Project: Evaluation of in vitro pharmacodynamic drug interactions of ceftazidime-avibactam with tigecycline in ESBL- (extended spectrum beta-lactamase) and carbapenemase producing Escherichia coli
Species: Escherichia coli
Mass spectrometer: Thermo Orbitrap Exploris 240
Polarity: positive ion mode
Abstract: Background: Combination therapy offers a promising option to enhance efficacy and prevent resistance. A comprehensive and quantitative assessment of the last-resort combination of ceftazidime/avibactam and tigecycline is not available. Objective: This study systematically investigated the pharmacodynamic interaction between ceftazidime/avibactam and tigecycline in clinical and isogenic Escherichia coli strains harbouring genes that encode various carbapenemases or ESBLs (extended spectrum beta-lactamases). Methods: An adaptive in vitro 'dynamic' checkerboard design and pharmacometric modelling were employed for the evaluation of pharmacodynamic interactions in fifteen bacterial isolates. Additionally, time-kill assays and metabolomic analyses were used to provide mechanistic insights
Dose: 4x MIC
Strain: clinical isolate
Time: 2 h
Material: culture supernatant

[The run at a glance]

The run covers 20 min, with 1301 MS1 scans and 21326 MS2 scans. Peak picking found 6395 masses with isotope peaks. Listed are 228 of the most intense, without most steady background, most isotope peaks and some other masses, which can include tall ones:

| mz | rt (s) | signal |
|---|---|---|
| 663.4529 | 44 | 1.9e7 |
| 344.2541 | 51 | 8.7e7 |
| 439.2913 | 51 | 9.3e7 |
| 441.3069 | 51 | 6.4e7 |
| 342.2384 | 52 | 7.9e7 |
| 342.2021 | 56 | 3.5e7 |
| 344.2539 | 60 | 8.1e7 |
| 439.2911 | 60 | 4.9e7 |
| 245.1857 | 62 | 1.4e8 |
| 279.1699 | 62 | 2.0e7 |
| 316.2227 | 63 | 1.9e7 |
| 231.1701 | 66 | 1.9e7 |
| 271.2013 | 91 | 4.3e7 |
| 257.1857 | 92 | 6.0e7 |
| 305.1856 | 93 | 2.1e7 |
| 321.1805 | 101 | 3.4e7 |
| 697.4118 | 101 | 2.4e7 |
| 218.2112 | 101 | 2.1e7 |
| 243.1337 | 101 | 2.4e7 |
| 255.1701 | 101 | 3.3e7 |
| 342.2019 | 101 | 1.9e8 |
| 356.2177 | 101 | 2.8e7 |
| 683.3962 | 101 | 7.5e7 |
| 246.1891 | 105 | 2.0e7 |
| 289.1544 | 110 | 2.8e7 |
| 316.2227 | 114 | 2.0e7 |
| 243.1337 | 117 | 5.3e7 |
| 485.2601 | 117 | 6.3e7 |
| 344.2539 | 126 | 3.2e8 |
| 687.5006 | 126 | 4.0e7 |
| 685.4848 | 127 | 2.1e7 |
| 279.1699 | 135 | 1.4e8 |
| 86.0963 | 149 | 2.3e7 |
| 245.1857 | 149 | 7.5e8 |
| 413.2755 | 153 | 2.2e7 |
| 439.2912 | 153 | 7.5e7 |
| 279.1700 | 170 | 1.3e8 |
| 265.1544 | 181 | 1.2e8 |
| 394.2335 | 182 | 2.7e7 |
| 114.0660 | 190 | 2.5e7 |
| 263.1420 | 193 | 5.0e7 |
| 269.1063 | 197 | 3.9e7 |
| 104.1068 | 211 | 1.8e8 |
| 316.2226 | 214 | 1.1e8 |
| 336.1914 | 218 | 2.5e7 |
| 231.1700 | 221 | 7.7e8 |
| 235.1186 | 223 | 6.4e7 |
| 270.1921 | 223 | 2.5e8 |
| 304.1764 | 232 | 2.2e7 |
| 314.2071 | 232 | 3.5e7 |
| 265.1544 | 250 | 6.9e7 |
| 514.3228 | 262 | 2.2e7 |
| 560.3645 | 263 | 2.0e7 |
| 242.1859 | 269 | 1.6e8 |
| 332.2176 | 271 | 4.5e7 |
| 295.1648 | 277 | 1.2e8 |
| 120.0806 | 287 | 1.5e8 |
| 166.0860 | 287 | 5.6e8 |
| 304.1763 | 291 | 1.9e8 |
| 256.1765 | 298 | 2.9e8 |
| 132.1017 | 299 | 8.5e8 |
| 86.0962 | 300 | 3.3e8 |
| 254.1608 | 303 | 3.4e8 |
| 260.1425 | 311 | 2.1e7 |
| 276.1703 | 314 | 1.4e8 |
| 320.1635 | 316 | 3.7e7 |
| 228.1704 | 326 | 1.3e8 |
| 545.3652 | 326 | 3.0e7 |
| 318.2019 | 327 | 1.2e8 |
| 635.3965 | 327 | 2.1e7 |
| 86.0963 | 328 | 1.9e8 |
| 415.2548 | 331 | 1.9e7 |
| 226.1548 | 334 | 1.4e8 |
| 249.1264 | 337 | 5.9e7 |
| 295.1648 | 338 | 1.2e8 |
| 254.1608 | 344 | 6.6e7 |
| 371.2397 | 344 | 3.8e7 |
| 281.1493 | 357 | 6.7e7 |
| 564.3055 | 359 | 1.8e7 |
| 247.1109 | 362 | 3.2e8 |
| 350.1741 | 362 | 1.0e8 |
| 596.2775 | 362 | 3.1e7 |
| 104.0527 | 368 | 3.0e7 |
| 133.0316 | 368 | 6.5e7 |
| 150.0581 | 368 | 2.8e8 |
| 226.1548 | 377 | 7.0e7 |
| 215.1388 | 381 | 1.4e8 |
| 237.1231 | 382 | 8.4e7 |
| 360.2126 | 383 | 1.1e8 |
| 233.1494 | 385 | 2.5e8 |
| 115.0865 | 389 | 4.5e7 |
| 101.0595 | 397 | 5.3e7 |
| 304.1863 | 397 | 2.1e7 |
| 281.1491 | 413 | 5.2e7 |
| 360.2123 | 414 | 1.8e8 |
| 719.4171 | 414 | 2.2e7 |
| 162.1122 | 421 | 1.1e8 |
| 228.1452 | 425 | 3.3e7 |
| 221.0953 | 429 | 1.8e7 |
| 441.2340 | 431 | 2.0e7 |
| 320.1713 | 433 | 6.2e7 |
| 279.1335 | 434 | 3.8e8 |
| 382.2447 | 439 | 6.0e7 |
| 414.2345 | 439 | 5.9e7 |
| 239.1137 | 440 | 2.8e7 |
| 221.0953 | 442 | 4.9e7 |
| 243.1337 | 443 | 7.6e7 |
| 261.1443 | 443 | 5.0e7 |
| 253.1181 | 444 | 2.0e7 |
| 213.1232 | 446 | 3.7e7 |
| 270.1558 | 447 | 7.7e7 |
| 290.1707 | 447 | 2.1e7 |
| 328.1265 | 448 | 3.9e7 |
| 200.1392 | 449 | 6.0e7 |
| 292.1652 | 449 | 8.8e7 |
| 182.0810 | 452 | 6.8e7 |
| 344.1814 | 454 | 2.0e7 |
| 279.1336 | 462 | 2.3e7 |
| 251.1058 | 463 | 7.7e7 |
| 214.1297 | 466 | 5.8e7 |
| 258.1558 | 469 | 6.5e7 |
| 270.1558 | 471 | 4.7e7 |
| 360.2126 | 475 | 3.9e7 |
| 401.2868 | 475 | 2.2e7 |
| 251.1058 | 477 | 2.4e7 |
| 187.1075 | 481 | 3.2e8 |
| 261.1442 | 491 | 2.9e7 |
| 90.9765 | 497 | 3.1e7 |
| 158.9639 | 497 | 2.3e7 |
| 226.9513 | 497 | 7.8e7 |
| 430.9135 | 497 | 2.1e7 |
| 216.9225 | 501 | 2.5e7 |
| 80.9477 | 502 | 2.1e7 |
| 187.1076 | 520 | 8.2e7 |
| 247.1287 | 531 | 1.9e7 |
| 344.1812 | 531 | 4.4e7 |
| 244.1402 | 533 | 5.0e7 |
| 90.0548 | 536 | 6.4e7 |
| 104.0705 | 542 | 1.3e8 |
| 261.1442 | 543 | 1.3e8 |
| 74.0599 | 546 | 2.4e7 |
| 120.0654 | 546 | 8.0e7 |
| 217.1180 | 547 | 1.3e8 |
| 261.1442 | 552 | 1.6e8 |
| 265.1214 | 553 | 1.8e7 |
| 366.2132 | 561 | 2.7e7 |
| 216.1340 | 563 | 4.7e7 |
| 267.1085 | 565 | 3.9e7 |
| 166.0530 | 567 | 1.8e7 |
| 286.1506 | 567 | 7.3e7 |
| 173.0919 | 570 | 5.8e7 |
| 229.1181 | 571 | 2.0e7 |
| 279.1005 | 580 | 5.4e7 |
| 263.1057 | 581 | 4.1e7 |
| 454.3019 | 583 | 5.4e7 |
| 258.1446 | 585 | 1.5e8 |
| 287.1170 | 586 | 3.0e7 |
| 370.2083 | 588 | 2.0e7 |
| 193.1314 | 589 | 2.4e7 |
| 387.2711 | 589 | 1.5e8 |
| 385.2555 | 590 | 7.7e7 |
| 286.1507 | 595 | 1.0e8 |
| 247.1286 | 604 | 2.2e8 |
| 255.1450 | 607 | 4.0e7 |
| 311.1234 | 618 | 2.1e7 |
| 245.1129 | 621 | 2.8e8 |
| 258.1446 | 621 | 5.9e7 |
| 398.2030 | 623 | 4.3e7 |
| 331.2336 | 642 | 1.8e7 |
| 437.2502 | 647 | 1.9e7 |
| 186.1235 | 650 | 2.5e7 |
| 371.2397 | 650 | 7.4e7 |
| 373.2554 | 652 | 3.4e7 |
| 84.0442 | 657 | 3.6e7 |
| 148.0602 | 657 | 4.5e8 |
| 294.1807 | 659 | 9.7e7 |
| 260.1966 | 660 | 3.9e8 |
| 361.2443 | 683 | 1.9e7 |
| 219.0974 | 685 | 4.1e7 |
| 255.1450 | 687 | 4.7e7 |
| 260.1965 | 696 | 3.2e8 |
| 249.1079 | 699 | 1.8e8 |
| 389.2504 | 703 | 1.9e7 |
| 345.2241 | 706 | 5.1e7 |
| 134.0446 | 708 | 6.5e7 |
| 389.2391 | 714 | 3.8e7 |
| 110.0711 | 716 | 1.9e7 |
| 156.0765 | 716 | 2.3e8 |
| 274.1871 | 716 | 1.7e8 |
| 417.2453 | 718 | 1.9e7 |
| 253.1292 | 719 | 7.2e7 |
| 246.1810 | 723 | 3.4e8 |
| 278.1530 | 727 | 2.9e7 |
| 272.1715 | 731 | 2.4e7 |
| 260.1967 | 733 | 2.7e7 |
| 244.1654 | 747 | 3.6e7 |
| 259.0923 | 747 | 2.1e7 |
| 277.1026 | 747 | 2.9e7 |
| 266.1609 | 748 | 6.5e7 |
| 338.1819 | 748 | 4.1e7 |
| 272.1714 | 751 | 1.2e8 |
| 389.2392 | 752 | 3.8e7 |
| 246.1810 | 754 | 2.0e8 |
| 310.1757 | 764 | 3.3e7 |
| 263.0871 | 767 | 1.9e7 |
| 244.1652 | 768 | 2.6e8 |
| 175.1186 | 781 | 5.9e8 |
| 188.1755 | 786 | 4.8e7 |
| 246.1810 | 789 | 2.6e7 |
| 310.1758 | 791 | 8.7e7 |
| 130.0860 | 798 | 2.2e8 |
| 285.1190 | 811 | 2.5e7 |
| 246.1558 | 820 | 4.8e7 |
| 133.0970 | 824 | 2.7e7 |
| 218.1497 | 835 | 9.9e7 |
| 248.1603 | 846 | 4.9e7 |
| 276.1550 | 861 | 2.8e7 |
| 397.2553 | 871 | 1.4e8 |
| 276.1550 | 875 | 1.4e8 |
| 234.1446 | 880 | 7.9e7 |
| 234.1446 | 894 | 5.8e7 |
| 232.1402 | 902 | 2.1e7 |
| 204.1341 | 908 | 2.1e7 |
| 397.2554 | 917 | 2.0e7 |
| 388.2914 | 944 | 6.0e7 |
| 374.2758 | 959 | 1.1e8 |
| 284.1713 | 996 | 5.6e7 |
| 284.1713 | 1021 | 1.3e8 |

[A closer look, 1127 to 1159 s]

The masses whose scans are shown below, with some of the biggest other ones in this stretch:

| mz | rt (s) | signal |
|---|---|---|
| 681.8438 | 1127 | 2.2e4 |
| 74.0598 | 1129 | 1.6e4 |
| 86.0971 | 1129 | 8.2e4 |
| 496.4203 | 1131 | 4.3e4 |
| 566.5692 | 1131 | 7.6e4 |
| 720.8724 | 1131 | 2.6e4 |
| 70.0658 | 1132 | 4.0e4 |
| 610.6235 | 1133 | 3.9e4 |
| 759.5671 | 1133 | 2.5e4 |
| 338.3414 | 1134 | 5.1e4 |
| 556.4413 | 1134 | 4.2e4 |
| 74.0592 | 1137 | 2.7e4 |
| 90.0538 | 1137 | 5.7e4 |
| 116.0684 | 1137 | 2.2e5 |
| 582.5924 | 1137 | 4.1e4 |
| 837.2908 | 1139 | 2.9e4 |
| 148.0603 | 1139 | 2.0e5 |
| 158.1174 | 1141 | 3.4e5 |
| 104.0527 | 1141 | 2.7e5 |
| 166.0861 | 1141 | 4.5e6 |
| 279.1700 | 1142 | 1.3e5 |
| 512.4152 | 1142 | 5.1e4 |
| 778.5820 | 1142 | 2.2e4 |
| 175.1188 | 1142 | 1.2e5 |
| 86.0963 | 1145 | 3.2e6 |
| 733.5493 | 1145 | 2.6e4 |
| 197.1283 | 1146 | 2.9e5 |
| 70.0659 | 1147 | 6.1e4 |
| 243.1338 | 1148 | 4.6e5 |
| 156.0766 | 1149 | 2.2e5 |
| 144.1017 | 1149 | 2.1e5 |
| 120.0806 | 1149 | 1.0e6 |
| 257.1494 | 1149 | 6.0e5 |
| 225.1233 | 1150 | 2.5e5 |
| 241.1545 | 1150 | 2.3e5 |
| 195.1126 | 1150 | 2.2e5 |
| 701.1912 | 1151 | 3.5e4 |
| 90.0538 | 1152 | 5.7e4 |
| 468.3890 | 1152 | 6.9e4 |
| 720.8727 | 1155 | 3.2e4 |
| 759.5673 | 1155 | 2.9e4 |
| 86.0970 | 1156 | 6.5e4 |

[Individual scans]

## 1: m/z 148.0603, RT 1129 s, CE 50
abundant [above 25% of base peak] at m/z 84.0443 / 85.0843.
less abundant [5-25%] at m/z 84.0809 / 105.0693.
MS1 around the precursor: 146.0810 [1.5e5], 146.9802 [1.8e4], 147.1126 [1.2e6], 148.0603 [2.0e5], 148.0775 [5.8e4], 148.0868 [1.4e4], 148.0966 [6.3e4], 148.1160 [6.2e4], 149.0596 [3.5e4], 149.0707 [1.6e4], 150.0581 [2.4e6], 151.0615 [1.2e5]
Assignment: Likely formula C5H9NO4 ([M+H]+, ion C5H10NO4+).
Possible structures for C5H9NO4 [M+H]+ (probability): glutamic acid, NC(CCC(=O)O)C(=O)O: 0.13; 3-hydroxypropionyl glycine, O=C(O)CNC(=O)CCO (in silico): 0.10; 4-Hydroxyglutamate semialdehyde, NC(CC(O)C=O)C(=O)O: 0.03; not listed: 0.74
Peaks: 84.0443 C4H6NO+

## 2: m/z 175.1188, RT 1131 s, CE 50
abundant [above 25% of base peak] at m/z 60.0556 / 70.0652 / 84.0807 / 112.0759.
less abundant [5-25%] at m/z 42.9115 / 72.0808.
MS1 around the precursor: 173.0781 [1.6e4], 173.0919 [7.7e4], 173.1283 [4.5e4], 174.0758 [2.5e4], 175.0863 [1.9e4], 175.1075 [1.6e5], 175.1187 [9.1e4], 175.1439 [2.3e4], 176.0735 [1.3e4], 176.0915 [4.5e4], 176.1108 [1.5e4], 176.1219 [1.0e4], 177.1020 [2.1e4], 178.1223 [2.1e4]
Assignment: Likely Arginine, NC(N)=NCCCC(N)C(=O)O (C6H14N4O2, [M+H]+). Class: Carboxylic acids and derivatives. The spectrum may be mixed.
Possible structures for C6H14N4O2 [M+H]+ (probability): Arginine, NC(N)=NCCCC(N)C(=O)O: 0.75; not listed: 0.25
Peaks: 70.0652 C4H8N+; 72.0808 C4H10N+; 84.0807 C5H10N+

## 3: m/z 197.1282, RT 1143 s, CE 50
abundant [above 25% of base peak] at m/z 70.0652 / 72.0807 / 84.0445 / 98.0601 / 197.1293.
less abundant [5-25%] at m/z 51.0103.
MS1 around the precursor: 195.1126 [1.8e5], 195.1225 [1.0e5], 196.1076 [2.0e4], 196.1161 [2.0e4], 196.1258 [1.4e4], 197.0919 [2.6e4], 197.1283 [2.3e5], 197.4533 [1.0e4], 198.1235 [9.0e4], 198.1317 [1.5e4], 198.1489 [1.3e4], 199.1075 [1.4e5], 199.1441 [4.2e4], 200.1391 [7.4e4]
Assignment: The ion is C10H17N2O2+.
Peaks: 51.0103 C3HN+•; 70.0652 C4H8N+; 72.0807 C4H10N+; 84.0445 C4H6NO+; 98.0601 C5H8NO+; 197.1293 precursor

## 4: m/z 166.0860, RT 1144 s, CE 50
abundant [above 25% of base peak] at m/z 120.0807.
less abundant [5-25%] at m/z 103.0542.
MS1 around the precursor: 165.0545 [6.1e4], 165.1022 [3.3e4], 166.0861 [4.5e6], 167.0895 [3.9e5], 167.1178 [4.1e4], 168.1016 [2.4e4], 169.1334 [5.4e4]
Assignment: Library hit: Phenylalanine; C9H11NO2; [M+H]+; NC(Cc1ccccc1)C(=O)O.
Peaks: 103.0542 C8H7+; 120.0807 C8H10N+

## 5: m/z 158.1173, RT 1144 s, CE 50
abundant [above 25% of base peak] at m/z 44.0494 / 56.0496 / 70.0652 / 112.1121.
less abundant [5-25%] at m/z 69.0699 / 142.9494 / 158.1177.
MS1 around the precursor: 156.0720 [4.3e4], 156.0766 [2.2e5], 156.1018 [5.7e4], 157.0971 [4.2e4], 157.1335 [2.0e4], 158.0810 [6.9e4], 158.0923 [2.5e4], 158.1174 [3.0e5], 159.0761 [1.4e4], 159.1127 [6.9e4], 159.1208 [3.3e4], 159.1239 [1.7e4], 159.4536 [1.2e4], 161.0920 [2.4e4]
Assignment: Likely formula C8H15NO2 ([M+H]+, ion C8H16NO2+). Class: Carboxylic acids and derivatives.
Possible structures for C8H15NO2 [M+H]+ (probability): 2-(ethenylamino)-4-methylpentanoic acid, C=CNC(CC(C)C)C(=O)O: 0.19; 2-methyl-4-(2-methylpropyl)-1,3-oxazolidin-5-one, CC(C)CC1NC(C)OC1=O: 0.09; 2-(pentylideneamino)propanoic acid, CCCCC=NC(C)C(=O)O: 0.06; C=CNC(C(=O)O)C(C)CC (in silico): 0.05; not listed: 0.61
Peaks: 44.0494 C2H6N+; 56.0496 C3H6N+; 69.0699 C5H9+; 70.0652 C4H8N+; 112.1121 C7H14N+; 158.1177 precursor

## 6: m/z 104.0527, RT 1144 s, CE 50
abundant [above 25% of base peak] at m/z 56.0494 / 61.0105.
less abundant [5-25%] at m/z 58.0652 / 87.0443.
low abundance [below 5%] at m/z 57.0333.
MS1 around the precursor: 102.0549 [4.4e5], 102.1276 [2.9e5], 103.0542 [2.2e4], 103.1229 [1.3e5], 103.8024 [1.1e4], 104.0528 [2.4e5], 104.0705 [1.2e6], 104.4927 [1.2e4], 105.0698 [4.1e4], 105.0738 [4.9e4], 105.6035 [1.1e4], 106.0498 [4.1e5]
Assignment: The ion is C4H10NS+. May be an in-source fragment.
Peaks: 56.0494 C3H6N+; 58.0652 C3H8N+; 61.0105 C2H5S+

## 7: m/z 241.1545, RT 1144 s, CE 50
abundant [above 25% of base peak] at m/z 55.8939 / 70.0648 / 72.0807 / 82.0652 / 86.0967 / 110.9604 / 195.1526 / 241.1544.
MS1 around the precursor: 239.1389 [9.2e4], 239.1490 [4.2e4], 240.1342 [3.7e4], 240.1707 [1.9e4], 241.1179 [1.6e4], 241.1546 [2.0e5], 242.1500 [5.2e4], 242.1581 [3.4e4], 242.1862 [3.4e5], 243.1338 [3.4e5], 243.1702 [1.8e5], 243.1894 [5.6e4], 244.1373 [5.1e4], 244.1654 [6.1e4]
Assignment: The ion is C12H21N2O3+.
Peaks: 70.0648 C4H8N+; 72.0807 C4H10N+; 82.0652 C5H8N+; 86.0967 C5H12N+; 241.1544 precursor

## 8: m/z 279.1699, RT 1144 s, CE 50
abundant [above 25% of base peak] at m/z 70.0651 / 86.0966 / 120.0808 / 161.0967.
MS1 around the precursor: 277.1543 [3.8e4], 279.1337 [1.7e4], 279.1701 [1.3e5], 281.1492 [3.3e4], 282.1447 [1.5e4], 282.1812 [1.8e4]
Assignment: Likely formula C15H22N2O3 ([M+H]+, ion C15H23N2O3+).
Possible structures for C15H22N2O3 [M+H]+ (probability): H-Leu-Phe-OH, CC(C)CC(N)C(=O)NC(Cc1ccccc1)C(=O)O: 0.04; H-Ile-Phe, CCC(C)C(N)C(=O)NC(Cc1ccccc1)C(=O)O: 0.04; Phenylalanylisoleucine, CCC(C)C(NC(=O)C(N)Cc1ccccc1)C(=O)O: 0.04; H-Phe-Leu-OH, CC(C)CC(NC(=O)C(N)Cc1ccccc1)C(=O)O: 0.04; not listed: 0.84
Peaks: 70.0651 C4H8N+; 86.0966 C5H12N+; 120.0808 C8H10N+; 161.0967 C11H13O+

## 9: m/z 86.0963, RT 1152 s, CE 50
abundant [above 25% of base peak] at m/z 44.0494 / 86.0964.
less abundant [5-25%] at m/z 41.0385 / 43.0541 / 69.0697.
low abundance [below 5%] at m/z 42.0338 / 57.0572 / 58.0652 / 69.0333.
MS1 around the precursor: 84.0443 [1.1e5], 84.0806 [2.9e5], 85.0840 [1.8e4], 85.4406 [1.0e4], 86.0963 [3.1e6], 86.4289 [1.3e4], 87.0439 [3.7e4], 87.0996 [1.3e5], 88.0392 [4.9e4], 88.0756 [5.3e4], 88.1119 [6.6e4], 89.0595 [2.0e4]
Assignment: The ion is C5H12N+. May be an in-source fragment.
Peaks: 41.0385 C3H5+; 42.0338 C2H4N+; 43.0541 C3H7+; 44.0494 C2H6N+; 58.0652 C3H8N+; 69.0697 C5H9+; 86.0964 precursor

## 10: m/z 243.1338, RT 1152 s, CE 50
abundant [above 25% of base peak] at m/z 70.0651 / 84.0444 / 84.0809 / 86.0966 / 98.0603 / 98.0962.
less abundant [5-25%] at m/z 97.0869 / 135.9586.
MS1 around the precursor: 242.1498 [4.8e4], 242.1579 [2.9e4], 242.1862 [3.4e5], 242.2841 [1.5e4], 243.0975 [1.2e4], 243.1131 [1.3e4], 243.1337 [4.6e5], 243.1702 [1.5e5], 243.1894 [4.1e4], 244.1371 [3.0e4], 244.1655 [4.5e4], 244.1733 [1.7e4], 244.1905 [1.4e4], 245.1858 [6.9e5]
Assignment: The ion is C11H19N2O4+.
Peaks: 70.0651 C4H8N+; 84.0444 C4H6NO+; 84.0809 C5H10N+; 86.0966 C5H12N+; 98.0603 C5H8NO+; 98.0962 C6H12N+

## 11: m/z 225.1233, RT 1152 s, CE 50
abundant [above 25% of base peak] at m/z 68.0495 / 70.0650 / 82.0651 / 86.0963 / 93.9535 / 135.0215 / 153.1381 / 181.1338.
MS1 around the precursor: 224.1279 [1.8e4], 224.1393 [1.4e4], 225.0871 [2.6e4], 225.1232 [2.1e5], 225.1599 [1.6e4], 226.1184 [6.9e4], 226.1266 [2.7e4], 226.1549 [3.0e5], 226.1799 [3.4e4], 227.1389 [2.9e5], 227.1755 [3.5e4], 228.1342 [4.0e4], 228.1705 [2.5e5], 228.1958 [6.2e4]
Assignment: Likely formula C11H16N2O3 ([M+H]+, ion C11H17N2O3+).
Peaks: 68.0495 C4H6N+; 70.0650 C4H8N+; 82.0651 C5H8N+; 86.0963 C5H12N+; 153.1381 C9H17N2+; 181.1338 C10H17N2O+

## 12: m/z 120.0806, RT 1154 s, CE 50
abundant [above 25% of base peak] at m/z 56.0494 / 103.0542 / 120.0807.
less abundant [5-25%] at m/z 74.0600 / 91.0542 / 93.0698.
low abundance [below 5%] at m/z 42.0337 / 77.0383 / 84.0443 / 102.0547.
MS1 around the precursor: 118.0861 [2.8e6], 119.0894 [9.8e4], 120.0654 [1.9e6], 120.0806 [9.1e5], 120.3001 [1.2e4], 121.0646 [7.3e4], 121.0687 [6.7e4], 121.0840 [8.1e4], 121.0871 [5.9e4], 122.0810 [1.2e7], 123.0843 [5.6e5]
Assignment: The ion is C8H10N+. May be an in-source fragment.
Peaks: 42.0337 C2H4N+; 56.0494 C3H6N+; 77.0383 C6H5+; 91.0542 C7H7+; 93.0698 C7H9+; 103.0542 C8H7+; 120.0807 precursor

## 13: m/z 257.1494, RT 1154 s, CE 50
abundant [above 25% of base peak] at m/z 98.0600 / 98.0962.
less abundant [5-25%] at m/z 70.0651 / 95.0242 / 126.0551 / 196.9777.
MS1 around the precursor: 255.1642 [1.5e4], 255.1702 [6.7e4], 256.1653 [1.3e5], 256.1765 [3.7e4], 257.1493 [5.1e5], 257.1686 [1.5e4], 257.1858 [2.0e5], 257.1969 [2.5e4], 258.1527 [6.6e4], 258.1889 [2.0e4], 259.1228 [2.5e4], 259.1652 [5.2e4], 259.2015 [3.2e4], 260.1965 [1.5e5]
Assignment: Likely formula C12H20N2O4 ([M+H]+, ion C12H21N2O4+).
Possible structures for C12H20N2O4 [M+H]+ (probability): CCC(C)C(NC(=O)CN1CCCC1=O)C(=O)O: 0.10; CC(C)CC(NC(=O)C1CCCN1C=O)C(=O)O (in silico): 0.06; CCC(C)C(NC(=O)C1CCCN1C=O)C(=O)O (in silico): 0.05; CC(C)CC(NC(=O)CN1CCCC1=O)C(=O)O: 0.03; not listed: 0.76
Peaks: 70.0651 C4H8N+; 95.0242 C4H3N2O+; 98.0600 C5H8NO+; 98.0962 C6H12N+; 126.0551 C6H8NO2+

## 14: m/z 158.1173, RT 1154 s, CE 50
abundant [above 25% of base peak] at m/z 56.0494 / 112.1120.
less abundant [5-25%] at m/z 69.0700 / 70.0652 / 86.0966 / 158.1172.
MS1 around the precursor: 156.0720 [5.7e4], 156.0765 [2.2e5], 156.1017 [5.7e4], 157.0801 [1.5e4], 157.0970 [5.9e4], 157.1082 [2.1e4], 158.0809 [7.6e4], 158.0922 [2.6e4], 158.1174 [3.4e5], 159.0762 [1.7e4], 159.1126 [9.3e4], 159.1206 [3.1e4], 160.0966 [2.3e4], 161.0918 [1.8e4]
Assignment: Likely formula C8H15NO2 ([M+H]+, ion C8H16NO2+).
Possible structures for C8H15NO2 [M+H]+ (probability): 2-(ethenylamino)-4-methylpentanoic acid, C=CNC(CC(C)C)C(=O)O: 0.19; 2-methyl-4-(2-methylpropyl)-1,3-oxazolidin-5-one, CC(C)CC1NC(C)OC1=O: 0.09; 2-(pentylideneamino)propanoic acid, CCCCC=NC(C)C(=O)O: 0.06; C=CNC(C(=O)O)C(C)CC (in silico): 0.05; not listed: 0.61
Peaks: 56.0494 C3H6N+; 69.0700 C5H9+; 70.0652 C4H8N+; 86.0966 C5H12N+; 112.1120 C7H14N+; 158.1172 precursor

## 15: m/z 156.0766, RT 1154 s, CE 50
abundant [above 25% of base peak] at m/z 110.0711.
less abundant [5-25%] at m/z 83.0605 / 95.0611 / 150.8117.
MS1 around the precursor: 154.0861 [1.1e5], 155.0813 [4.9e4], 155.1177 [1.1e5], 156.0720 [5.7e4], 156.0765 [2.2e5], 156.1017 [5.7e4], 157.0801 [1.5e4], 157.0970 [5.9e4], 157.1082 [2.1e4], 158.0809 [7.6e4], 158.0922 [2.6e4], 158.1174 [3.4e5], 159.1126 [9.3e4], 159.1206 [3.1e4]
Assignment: histidine, NC(Cc1c[nH]cn1)C(=O)O; C6H9N3O2, [M+H]+. No standard was run.
Possible structures for C6H9N3O2 [M+H]+ (probability): histidine, NC(Cc1c[nH]cn1)C(=O)O: 0.94; not listed: 0.06
Peaks: 83.0605 C4H7N2+; 95.0611 C5H7N2+; 110.0711 C5H8N3+ histidine immonium

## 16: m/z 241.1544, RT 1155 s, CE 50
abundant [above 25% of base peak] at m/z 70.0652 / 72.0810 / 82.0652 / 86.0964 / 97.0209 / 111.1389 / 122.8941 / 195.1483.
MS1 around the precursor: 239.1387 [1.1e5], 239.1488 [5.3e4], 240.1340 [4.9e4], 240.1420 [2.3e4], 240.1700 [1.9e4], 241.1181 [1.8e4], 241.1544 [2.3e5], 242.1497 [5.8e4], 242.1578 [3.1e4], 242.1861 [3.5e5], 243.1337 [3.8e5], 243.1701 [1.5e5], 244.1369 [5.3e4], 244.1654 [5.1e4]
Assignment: The ion is C12H21N2O3+.
Peaks: 70.0652 C4H8N+; 72.0810 C4H10N+; 82.0652 C5H8N+; 86.0964 C5H12N+; 195.1483 C11H19N2O+

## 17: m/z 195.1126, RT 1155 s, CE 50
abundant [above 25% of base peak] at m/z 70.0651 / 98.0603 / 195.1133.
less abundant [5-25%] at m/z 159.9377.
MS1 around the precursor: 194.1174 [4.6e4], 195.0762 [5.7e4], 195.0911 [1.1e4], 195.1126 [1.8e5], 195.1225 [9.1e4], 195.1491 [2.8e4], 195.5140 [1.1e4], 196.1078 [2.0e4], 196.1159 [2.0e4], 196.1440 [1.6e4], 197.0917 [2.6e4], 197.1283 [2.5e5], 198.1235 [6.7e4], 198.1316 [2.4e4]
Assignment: The ion is C10H15N2O2+.
Peaks: 70.0651 C4H8N+; 98.0603 C5H8NO+; 195.1133 precursor

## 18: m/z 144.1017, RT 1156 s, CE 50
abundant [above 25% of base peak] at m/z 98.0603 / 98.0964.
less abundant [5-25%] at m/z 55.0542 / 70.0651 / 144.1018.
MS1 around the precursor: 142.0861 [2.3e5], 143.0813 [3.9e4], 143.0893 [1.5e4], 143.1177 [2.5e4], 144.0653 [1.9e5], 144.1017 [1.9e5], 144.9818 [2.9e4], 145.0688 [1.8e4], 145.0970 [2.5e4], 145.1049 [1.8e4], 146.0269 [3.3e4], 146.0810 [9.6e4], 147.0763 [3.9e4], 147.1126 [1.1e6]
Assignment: The ion is C7H14NO2+.
Peaks: 55.0542 C4H7+; 70.0651 C4H8N+; 98.0603 C5H8NO+; 98.0964 C6H12N+; 144.1018 precursor

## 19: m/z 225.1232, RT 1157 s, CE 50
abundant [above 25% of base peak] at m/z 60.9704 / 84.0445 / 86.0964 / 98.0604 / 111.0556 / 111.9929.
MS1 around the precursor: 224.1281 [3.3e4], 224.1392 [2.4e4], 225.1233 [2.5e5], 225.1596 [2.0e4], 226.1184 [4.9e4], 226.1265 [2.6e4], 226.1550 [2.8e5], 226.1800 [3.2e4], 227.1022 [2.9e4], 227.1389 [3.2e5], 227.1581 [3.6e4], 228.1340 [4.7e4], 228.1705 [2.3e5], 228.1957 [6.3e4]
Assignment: The ion is C11H17N2O3+.
Peaks: 84.0445 C4H6NO+; 86.0964 C5H12N+; 98.0604 C5H8NO+; 111.0556 C5H7N2O+

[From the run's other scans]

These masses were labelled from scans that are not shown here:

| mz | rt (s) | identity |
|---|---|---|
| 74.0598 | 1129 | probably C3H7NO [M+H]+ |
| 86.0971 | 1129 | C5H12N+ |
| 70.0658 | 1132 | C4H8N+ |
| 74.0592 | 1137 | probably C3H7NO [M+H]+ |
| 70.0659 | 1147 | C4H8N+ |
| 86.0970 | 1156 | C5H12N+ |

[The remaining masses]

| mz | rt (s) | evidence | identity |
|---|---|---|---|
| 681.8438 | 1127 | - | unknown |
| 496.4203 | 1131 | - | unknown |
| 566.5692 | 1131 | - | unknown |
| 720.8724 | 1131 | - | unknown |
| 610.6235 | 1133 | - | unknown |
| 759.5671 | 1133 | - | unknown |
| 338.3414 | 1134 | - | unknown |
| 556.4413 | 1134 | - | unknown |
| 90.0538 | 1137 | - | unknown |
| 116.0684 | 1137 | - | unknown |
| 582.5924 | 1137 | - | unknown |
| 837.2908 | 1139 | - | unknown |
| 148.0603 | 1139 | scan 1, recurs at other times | probably C5H9NO4 [M+H]+ (perhaps background, or a peak's tail) |
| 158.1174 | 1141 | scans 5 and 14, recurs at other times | probably C8H15NO2 [M+H]+ (perhaps background, or a peak's tail) |
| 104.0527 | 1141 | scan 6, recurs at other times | C4H10NS+ (perhaps background, or a peak's tail) |
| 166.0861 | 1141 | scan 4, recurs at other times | putatively Phenylalanine, C9H11NO2 [M+H]+ (perhaps background, or a peak's tail) |
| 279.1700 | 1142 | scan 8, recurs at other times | probably C15H22N2O3 [M+H]+ (perhaps background, or a peak's tail) |
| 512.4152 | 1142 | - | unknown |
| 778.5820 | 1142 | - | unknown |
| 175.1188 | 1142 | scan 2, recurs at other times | likely Arginine, C6H14N4O2 [M+H]+ (the spectrum may be mixed) (perhaps background, or a peak's tail) |
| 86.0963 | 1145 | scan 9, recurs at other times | C5H12N+ (perhaps background, or a peak's tail) |
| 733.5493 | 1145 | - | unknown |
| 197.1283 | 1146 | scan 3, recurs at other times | C10H17N2O2+ (perhaps background, or a peak's tail) |
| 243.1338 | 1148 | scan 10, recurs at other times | C11H19N2O4+ (perhaps background, or a peak's tail) |
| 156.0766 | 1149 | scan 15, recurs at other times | histidine, C6H9N3O2 [M+H]+ (perhaps background, or a peak's tail) |
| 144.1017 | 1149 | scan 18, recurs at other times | C7H14NO2+ (perhaps background, or a peak's tail) |
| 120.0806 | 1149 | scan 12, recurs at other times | C8H10N+ (perhaps background, or a peak's tail) |
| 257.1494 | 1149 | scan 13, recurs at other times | probably C12H20N2O4 [M+H]+ (perhaps background, or a peak's tail) |
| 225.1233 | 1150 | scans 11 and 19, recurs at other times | probably C11H16N2O3 [M+H]+ (perhaps background, or a peak's tail) |
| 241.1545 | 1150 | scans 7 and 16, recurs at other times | C12H21N2O3+ (perhaps background, or a peak's tail) |
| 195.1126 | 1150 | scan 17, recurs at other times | C10H15N2O2+ (perhaps background, or a peak's tail) |
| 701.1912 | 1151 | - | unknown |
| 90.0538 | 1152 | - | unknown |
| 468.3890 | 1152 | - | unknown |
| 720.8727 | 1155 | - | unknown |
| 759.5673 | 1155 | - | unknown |